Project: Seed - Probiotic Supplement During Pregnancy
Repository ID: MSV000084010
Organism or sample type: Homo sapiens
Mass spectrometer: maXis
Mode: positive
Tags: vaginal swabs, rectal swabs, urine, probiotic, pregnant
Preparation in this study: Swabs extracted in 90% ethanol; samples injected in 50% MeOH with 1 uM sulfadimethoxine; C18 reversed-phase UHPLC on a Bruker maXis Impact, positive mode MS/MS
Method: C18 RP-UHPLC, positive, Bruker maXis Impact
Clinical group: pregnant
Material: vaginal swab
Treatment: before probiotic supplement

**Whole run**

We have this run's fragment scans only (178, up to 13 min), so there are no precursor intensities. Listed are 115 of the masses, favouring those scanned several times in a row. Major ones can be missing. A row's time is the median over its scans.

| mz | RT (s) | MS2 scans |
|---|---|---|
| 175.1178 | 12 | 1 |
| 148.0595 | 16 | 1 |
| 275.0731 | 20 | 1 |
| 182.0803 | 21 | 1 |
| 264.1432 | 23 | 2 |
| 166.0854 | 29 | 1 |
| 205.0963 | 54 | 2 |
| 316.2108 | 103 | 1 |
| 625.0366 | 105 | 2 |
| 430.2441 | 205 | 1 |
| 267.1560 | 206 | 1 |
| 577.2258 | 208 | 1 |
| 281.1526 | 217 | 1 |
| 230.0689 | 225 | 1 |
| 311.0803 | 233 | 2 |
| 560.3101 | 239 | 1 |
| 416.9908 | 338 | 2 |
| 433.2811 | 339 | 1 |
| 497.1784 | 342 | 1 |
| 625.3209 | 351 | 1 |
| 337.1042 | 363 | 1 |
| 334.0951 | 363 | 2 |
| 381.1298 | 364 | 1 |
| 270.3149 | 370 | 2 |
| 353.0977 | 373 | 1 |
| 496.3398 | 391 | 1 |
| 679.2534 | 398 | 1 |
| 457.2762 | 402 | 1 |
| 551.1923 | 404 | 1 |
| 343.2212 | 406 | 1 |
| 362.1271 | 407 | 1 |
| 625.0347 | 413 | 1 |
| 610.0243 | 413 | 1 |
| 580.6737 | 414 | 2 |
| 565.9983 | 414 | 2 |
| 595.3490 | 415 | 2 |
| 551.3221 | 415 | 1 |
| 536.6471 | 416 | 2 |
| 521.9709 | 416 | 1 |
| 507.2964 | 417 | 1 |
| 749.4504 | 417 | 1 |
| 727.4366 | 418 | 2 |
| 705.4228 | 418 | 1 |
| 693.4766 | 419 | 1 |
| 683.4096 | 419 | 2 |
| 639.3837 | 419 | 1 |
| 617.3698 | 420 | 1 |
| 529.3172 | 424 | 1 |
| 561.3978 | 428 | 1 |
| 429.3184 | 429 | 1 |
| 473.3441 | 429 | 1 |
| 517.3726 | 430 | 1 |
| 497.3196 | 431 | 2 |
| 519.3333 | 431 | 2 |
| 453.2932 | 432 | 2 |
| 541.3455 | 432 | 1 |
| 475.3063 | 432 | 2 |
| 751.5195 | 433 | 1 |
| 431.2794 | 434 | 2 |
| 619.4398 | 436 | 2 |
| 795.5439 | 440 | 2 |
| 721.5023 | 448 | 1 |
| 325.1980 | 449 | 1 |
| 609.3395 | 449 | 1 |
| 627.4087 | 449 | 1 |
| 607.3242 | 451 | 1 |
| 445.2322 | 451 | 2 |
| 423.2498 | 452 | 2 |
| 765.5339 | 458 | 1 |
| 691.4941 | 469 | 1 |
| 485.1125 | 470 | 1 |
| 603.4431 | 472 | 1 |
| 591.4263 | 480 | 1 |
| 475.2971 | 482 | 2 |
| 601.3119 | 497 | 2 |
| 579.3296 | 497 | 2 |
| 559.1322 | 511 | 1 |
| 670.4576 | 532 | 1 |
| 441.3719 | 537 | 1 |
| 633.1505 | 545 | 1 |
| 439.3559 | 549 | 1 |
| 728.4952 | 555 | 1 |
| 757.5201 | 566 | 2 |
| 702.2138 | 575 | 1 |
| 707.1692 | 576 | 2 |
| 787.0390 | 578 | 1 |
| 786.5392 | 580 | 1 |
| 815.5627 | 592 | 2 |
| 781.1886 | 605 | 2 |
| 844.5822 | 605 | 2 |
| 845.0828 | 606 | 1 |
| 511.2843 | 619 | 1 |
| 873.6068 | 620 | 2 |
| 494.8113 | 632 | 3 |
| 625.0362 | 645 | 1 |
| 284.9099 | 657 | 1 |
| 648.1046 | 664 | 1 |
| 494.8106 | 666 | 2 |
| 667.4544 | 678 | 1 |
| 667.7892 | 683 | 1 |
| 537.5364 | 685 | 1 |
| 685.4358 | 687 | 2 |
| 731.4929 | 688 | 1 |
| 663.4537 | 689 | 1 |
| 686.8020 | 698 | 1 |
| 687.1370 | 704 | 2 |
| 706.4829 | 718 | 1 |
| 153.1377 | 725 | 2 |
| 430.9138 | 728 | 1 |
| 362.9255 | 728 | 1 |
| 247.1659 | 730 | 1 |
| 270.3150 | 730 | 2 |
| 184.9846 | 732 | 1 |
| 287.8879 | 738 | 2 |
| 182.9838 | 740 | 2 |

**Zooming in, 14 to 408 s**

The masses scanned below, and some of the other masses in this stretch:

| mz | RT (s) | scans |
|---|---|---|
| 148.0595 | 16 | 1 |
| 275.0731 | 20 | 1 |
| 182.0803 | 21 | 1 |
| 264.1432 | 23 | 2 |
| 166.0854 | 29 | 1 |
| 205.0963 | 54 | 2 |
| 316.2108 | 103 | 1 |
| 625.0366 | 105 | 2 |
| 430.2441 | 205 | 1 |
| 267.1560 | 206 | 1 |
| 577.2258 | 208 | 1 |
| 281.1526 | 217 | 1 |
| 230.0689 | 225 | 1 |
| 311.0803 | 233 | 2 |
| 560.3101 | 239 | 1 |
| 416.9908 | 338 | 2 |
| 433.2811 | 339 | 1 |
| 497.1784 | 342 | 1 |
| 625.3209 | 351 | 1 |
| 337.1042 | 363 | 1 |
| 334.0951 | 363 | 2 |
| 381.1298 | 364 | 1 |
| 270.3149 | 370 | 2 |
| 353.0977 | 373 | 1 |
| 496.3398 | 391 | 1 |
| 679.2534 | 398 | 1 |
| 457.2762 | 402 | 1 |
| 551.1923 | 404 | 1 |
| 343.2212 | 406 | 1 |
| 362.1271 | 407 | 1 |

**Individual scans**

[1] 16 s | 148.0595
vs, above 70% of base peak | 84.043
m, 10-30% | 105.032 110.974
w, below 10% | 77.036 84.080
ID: Tentatively glutamic acid, NC(CCC(=O)O)C(=O)O (C5H9NO4, [M+H]+). A better scan would help confirm this.
Possible structures for C5H9NO4 [M+H]+ (probability): glutamic acid, NC(CCC(=O)O)C(=O)O 60% | 5-Hydroxy-4-oxo-norvaline, NC(CC(=O)CO)C(=O)O 4% | 2-amino-3-(3-hydroxyoxiran-2-yl)propanoic acid, NC(CC1OC1O)C(=O)O 3% | something else 33%
Peak assignments: 84.043: C4H6NO+ (CH2O2 + H2O lost)

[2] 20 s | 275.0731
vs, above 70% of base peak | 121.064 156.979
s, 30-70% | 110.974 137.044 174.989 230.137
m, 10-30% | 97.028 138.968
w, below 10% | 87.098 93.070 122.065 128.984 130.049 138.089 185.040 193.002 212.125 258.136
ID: Small ions: 93.070 C7H9+. Formula: undetermined. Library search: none.

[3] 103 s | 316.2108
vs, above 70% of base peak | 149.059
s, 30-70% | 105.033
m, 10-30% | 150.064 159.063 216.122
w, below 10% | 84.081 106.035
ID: Best ion formula, uncertain: C16H30NO5+. A better scan would help confirm this.
Possible structures for C16H29NO5 [M+H]+ (probability): COC(=O)CCC(=O)OCCN1C(C)(C)CC(O)CC1(C)C 44% | something else 56%
Peak assignments: 84.081: C5H10N+ | 105.033: C7H5O+ | 149.059: C9H9O2+ | 159.063: C7H11O4+ | 216.122: C10H18NO4+

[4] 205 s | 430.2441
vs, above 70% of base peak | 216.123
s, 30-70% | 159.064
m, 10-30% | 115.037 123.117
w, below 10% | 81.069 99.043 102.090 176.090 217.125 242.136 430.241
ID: Likely COC(=O)CCC(=O)OCCN1C(C)(C)CC(OC(=O)CCC(=O)OC)CC1(C)C (C21H35NO8, [M+H]+). Class: Carboxylic acids and derivatives.
Possible structures for C21H35NO8 [M+H]+ (probability): COC(=O)CCC(=O)OCCN1C(C)(C)CC(OC(=O)CCC(=O)OC)CC1(C)C 78% | something else 22%
Peak assignments: 81.069: C6H9+ | 99.043: C5H7O2+ | 102.090: C5H12NO+ | 115.037: C5H7O3+ (*C(=O)CCC(=O)OC) | 123.117: C9H15+ | 159.064: C7H11O4+ (*CCOC(=O)CCC(=O)OC) | 216.123: C10H18NO4+ | 430.241: precursor

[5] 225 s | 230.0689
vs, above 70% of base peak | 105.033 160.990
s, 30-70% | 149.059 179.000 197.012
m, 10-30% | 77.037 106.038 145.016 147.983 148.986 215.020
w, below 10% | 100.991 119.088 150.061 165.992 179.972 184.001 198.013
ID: Ranked ion formulas (unconfirmed): C9H13ClN3O2+, score 0.17. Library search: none.

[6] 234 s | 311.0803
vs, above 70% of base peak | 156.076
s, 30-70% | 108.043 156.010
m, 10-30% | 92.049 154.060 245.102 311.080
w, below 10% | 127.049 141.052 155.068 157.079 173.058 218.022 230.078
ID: Likely Sulfadimethoxine, COc1cc(NS(=O)(=O)c2ccc(N)cc2)nc(OC)n1 (C12H14N4O4S, [M+H]+).
Possible structures for C12H14N4O4S [M+H]+ (probability): Sulfadimethoxine, COc1cc(NS(=O)(=O)c2ccc(N)cc2)nc(OC)n1 79% | sulphamoprine, COc1cc(OC)nc(NS(=O)(=O)c2ccc(N)cc2)n1 9% | Sulfadoxine, COc1ncnc(NS(=O)(=O)c2ccc(N)cc2)c1OC 5% | something else 7%
Peak assignments: 92.049: C6H6N+ (*c1ccc(N)cc1) | 108.043: C6H6NO+ | 127.049: C5H7N2O2+ | 154.060: C6H8N3O2+ (*Nc1cc(OC)nc(OC)n1) | 156.010: C6H6NO2S+ (*S(=O)(=O)c1ccc(N)cc1) | 156.076: C6H10N3O2+ (*Nc1cc(OC)nc(OC)n1) | 218.022: C6H8N3O4S+ (*S(=O)(=O)Nc1cc(OC)nc(OC)n1) | 245.102: C12H13N4O2+ (H2O2S lost) | 311.080: precursor

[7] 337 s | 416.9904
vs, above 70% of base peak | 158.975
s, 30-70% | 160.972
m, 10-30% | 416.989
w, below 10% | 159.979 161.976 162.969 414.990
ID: Likely inorganic or metal-containing ion.

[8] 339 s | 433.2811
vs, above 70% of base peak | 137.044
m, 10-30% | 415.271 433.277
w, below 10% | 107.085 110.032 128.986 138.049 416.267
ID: Best ion formula, uncertain: C23H37N4O4+.
Peak assignments: 107.085: C8H11+ | 110.032: C4H4N3O+ | 137.044: C5H5N4O+ | 415.271: C23H35N4O3+ (H2O lost) | 433.277: precursor

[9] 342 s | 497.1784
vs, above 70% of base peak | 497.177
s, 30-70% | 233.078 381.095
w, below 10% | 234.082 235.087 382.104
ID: C25H30NaO9+; most likely C25H30O9 as [M+Na]+. No structure assigned. A better scan would help confirm this.
Peak assignments: 381.095: C19H18NaO7+ | 497.177: precursor

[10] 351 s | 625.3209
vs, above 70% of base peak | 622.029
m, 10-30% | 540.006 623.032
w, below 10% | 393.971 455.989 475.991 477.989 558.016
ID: Ion formula C30H50NaO12+; adduct and structure open. Another ion of the same compound would help confirm this. Some main peaks are unassigned, so the spectrum may be mixed.

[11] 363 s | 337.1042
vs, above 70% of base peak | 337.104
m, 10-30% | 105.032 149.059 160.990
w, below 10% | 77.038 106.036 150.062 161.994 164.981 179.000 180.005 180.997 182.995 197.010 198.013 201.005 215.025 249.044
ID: Likely Diethylene glycol dibenzoate, O=C(OCCOCCOC(=O)c1ccccc1)c1ccccc1 (C18H18O5, [M+Na]+).
Possible structures for C18H18O5 [M+Na]+ (probability): Diethylene glycol dibenzoate, O=C(OCCOCCOC(=O)c1ccccc1)c1ccccc1 85% | something else 15%
Peak assignments: 77.038: C6H5+ phenyl | 105.032: C7H5O+ benzoyl | 149.059: C9H9O2+ (*CCOC(=O)c1ccccc1) | 337.104: precursor

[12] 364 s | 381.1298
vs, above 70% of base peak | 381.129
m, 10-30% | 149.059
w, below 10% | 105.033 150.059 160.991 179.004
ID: Likely Triethylene glycol dibenzoate, O=C(OCCOCCOCCOC(=O)c1ccccc1)c1ccccc1 (C20H22O6, [M+Na]+).
Possible structures for C20H22O6 [M+Na]+ (probability): Triethylene glycol dibenzoate, O=C(OCCOCCOCCOC(=O)c1ccccc1)c1ccccc1 89% | something else 11%
Peak assignments: 105.033: C7H5O+ benzoyl | 149.059: C9H9O2+ (*CCOC(=O)c1ccccc1) | 381.129: precursor

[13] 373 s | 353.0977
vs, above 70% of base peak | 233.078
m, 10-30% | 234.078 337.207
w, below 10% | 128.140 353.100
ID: C18H18NaO6+; most likely C18H18O6 as [M+Na]+. No structure assigned.
Possible structures for C18H18O6 [M+Na]+ (probability): 4-(2-hydroxybenzoyl)oxybutyl 2-hydroxybenzoate, O=C(OCCCCOC(=O)c1ccccc1O)c1ccccc1O (in silico) 7% | 3-(2-hydroxybenzoyl)oxybutyl 2-hydroxybenzoate, CC(CCOC(=O)c1ccccc1O)OC(=O)c1ccccc1O 5% | something else 88%

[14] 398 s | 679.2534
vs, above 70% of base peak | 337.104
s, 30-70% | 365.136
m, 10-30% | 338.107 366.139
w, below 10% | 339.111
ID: Ranked ion formulas (unconfirmed): C40H39O10+, score 0.16. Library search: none.

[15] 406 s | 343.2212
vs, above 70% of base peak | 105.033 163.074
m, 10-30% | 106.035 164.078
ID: Ranked ion formulas (unconfirmed): C17H31N2O5+, score 0.13. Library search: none.

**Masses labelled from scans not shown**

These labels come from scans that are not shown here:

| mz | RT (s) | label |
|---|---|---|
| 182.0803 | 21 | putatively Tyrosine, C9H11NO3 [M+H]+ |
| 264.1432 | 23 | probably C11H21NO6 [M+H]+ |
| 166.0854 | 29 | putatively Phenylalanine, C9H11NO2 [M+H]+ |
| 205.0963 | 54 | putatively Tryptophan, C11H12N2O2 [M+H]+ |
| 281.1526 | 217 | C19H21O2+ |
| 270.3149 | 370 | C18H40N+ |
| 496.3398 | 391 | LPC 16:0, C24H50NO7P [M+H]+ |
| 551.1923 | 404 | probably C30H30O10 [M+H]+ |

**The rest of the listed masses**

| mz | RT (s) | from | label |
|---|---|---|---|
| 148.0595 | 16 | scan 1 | tentatively glutamic acid, C5H9NO4 [M+H]+ |
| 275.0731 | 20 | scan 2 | not assigned |
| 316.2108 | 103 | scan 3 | tentatively C16H30NO5+ |
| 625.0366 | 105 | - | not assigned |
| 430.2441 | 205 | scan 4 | likely COC(=O)CCC(=O)OCCN1C(C)(C)CC(OC(=O)CCC(=O)OC)CC1(C)C, C21H35NO8 [M+H]+, usually a lab contaminant |
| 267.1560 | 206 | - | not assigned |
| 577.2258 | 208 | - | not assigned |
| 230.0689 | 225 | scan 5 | not assigned |
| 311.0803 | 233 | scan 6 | likely Sulfadimethoxine, C12H14N4O4S [M+H]+, often an added standard |
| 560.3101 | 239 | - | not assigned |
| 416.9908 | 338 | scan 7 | probably an inorganic or metal-containing ion |
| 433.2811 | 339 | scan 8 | tentatively C23H37N4O4+ |
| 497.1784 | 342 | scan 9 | probably C25H30O9 [M+Na]+ |
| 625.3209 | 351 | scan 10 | probably C30H50NaO12+ (the spectrum may be mixed) |
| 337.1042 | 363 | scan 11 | likely Diethylene glycol dibenzoate, C18H18O5 [M+Na]+, usually a lab contaminant |
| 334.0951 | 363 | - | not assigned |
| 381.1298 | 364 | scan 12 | likely Triethylene glycol dibenzoate, C20H22O6 [M+Na]+, usually a lab contaminant |
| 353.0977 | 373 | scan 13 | probably C18H18O6 [M+Na]+ |
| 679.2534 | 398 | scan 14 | not assigned |
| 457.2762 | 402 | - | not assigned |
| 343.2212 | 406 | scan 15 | not assigned |
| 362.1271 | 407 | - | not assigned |